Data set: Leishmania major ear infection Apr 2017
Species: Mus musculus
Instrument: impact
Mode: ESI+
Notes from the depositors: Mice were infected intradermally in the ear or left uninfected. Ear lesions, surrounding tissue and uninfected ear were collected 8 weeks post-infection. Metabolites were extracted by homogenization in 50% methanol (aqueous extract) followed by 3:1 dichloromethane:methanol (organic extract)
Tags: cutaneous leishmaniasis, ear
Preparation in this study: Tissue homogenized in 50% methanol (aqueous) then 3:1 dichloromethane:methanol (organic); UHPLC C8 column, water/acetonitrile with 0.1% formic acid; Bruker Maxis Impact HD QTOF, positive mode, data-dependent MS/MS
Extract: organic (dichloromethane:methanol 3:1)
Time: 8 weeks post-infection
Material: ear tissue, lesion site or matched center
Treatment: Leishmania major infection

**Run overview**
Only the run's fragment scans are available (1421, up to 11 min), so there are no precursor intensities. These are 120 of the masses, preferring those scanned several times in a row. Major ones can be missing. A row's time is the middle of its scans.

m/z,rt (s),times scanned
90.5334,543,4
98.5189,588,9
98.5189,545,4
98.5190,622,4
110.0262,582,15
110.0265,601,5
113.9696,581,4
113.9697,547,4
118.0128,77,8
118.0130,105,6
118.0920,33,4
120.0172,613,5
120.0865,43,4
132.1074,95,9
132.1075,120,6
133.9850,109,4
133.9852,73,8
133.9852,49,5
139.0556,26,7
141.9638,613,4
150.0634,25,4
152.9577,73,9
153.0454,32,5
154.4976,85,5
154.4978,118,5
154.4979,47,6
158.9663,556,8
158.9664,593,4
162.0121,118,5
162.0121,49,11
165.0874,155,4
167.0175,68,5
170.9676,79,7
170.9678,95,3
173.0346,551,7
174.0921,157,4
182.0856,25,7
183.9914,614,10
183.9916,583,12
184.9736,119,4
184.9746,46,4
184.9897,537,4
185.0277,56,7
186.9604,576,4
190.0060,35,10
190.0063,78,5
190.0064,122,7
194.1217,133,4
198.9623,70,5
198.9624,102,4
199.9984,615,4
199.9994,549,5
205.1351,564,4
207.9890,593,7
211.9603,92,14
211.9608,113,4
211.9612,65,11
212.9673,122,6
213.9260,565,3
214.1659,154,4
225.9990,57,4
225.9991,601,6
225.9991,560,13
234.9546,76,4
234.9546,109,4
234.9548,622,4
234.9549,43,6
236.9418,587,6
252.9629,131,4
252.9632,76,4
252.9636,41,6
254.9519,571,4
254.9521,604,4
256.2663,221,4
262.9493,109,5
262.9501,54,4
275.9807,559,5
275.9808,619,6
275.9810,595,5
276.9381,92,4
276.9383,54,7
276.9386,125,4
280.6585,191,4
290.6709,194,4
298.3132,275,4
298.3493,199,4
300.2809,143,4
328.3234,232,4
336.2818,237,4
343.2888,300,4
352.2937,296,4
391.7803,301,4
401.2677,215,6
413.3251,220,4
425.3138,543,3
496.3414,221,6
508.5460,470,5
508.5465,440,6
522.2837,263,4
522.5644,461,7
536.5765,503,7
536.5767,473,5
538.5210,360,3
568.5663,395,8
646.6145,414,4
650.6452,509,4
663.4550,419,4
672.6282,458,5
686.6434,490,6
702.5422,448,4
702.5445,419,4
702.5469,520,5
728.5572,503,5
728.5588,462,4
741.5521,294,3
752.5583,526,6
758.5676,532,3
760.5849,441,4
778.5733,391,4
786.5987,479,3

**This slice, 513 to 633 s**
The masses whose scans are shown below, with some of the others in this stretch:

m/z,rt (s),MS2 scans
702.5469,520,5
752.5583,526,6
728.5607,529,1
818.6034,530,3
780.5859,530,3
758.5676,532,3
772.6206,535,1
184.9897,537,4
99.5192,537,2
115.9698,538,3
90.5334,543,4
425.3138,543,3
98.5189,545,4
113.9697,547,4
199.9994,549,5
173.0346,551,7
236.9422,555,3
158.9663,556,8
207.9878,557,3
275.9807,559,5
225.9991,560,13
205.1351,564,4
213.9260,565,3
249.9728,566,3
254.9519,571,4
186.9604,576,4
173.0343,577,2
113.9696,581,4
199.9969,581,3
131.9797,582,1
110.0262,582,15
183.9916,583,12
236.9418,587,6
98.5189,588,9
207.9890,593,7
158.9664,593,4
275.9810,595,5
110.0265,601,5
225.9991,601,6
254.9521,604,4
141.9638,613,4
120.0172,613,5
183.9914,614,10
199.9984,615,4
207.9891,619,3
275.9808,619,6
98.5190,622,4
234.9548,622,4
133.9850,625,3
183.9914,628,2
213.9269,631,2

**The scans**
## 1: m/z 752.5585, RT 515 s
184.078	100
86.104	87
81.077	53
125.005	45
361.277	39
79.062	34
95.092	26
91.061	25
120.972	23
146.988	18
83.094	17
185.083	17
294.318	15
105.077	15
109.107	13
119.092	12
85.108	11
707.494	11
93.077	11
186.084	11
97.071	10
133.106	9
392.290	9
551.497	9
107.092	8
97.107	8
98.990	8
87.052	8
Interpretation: Best ion formula, uncertain: C43H79NO7P+.

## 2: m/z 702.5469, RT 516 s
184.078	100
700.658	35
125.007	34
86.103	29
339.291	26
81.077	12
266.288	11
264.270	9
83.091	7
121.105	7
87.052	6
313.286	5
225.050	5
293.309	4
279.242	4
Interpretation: C39H77NO7P+; most likely C39H76NO7P as [M+H]+. No structure assigned. (p = 0.83). Class: Glycerophospholipids. A better scan would help confirm this.
Peak formulas, by exact mass:
- 184.078 C12H10NO+
- 264.270 C18H34N+
- 266.288 C18H36N+
- 339.291 C21H39O3+

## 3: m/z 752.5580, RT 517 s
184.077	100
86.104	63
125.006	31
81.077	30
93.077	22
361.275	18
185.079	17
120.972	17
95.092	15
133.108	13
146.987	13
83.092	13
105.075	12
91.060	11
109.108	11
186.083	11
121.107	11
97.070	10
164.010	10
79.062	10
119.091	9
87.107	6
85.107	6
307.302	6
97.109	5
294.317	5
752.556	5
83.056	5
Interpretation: C43H79NO7P+; most likely C43H78NO7P as [M+H]+. No structure assigned.

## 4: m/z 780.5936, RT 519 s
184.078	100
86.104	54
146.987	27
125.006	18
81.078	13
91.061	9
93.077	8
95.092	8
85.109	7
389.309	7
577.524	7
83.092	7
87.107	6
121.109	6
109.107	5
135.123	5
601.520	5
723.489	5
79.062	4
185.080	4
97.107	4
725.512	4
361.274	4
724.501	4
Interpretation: Best ion formula, uncertain: C45H83NO7P+.
Peak formulas, by exact mass:
- 184.078 C12H10NO+
- 361.274 C23H37O3+
- 389.309 C25H41O3+
- 577.524 C37H69O4+
- 601.520 C39H69O4+

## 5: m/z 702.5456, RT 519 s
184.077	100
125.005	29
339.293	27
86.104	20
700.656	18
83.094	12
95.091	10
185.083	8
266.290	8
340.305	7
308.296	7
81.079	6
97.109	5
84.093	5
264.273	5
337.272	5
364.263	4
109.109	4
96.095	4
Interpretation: C39H77NO7P+; most likely C39H76NO7P as [M+H]+. No structure assigned. (p = 0.89).
Peak formulas, by exact mass:
- 184.077 C12H10NO+
- 308.296 C20H38NO+
- 337.272 C21H37O3+

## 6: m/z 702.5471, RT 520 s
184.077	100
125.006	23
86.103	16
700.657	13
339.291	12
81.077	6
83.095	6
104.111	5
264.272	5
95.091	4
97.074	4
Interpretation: C39H77NO7P+; most likely C39H76NO7P as [M+H]+. No structure assigned. (p = 0.75).
Peak formulas, by exact mass:
- 184.077 C12H10NO+
- 264.272 C18H34N+
- 339.291 C21H39O3+

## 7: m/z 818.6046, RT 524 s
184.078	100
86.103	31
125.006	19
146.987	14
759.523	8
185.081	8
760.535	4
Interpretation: C48H85NO7P+; most likely C48H84NO7P as [M+H]+. No structure assigned. (p = 0.84).
Peak formulas, by exact mass:
- 184.078 C12H10NO+
- 760.535 C44H75NO7P+ (C4H10 lost)

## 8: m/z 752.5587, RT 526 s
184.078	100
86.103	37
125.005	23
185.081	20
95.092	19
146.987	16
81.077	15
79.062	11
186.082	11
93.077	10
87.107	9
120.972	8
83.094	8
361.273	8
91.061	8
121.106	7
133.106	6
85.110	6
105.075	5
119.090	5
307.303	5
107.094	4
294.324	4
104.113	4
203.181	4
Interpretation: Best ion formula, uncertain: C43H79NO7P+.

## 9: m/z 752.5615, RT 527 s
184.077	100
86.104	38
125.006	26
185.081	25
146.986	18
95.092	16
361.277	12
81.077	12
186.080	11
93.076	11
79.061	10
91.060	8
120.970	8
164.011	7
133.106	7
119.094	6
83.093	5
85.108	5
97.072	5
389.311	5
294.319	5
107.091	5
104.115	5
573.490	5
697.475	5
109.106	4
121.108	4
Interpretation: C43H79NO7P+; most likely C43H78NO7P as [M+H]+. No structure assigned.

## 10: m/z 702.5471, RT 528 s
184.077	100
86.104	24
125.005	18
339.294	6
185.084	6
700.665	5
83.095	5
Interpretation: C39H76NO9+; most likely C39H75NO9 as [M+H]+. No structure assigned. (p = 0.86).
Peak formulas, by exact mass:
- 184.077 C12H10NO+

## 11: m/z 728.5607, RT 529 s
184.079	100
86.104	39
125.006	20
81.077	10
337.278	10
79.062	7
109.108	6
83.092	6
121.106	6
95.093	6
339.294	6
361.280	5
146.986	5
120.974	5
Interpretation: Best ion formula, uncertain: C41H79NO7P+. Much of the strong signal is not assigned to this ion.

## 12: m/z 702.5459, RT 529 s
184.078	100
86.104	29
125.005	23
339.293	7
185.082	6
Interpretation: C39H76NO9+; most likely C39H75NO9 as [M+H]+. No structure assigned. (p = 0.86).
Peak formulas, by exact mass:
- 184.078 C12H10NO+
- 339.293 C21H39O3+

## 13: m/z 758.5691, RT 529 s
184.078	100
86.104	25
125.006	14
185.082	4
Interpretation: Ion formula C42H81NO8P+; adduct and structure open. A better scan would help confirm this. Much of the strong signal is not assigned to this ion.

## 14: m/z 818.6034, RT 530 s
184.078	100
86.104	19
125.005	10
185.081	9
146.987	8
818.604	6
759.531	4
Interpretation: C48H85NO7P+; most likely C48H84NO7P as [M+H]+. No structure assigned. (p = 0.84).
Peak formulas, by exact mass:
- 184.078 C12H10NO+
- 759.531 C45H76O7P+ (C3H9N lost)
- 818.604 C48H85NO7P+ precursor

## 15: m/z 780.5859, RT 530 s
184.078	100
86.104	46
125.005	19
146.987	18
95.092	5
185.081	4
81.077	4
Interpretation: Best ion formula, uncertain: C45H83NO7P+.
Peak formulas, by exact mass:
- 184.078 C12H10NO+

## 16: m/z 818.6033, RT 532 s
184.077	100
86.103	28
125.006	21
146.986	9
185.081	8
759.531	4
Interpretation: C48H85NO7P+; most likely C48H84NO7P as [M+H]+. No structure assigned. (p = 0.83).
Peak formulas, by exact mass:
- 146.986 C4H4O4P+
- 184.077 C12H10NO+
- 759.531 C45H76O7P+ (C3H9N lost)

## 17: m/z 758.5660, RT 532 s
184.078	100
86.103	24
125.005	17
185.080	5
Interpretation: Probably PC 34:2, C42H80NO8P, as [M+H]+. (p = 0.82).
Peak formulas, by exact mass:
- 184.078 C12H10NO+

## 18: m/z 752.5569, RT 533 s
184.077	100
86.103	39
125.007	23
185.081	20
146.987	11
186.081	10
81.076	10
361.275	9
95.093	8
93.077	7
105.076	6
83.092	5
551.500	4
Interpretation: Best ion formula, uncertain: C43H79NO7P+.
Peak formulas, by exact mass:
- 184.077 C12H10NO+
- 361.275 C23H37O3+

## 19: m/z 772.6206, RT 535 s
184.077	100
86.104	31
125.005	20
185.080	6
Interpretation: C44H87NO7P+; most likely C44H86NO7P as [M+H]+. No structure assigned. (p = 1.00).
Peak formulas, by exact mass:
- 184.077 C12H10NO+

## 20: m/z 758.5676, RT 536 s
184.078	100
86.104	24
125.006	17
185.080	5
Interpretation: Probably PC 34:2, C42H80NO8P, as [M+H]+. (p = 0.82).
Peak formulas, by exact mass:
- 184.078 C12H10NO+

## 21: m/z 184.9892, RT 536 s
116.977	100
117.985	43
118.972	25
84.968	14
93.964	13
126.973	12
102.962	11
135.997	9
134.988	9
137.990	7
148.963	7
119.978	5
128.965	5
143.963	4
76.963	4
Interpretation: Likely inorganic or metal-containing ion. (p = 0.80)

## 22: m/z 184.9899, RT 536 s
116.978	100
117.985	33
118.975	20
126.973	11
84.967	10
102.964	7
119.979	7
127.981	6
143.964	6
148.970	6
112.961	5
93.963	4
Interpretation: Likely inorganic or metal-containing ion. (p = 0.80)

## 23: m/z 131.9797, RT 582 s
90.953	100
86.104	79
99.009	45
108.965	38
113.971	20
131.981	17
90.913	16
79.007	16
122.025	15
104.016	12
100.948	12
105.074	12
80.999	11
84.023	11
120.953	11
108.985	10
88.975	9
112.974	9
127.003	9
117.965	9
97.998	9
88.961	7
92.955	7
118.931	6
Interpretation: Mass differences fit H2O to 113.971.

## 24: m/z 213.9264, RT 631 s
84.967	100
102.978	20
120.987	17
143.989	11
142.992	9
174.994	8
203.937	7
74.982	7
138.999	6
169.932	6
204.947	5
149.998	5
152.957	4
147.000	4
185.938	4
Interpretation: Likely inorganic or metal-containing ion. A better scan would help confirm this. (p = 0.78)

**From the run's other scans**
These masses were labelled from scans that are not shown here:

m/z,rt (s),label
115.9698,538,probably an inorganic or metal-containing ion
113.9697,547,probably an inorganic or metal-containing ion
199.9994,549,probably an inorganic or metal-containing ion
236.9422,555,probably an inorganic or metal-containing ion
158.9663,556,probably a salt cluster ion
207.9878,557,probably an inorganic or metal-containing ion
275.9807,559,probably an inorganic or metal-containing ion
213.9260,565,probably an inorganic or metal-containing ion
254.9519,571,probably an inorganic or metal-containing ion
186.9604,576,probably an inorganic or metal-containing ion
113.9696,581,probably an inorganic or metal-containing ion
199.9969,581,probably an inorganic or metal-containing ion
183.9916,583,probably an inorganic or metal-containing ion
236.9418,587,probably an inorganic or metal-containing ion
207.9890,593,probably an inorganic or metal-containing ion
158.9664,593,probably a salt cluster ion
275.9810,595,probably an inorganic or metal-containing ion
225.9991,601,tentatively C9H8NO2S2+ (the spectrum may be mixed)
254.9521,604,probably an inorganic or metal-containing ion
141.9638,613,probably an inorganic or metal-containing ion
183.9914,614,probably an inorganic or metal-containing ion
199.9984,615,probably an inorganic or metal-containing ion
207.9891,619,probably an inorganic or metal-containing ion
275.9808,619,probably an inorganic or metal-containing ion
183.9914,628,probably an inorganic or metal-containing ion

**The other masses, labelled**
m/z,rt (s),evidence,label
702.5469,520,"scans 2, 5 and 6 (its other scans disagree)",probably C39H76NO7P [M+H]+
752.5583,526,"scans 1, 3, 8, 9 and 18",probably C43H78NO7P [M+H]+
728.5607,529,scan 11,tentatively C41H79NO7P+ (the spectrum may be mixed)
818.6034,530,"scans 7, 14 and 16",probably C48H84NO7P [M+H]+
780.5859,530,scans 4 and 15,tentatively C45H83NO7P+
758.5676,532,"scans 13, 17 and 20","likely PC 34:2, C42H80NO8P [M+H]+"
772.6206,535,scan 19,probably C44H86NO7P [M+H]+
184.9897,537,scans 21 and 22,probably an inorganic or metal-containing ion
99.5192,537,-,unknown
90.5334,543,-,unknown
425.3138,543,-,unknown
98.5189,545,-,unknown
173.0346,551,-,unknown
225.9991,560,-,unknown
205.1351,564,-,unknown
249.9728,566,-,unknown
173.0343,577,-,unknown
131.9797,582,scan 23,unknown
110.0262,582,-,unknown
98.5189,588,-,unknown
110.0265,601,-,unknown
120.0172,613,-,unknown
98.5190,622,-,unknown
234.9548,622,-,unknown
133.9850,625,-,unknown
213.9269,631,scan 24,probably an inorganic or metal-containing ion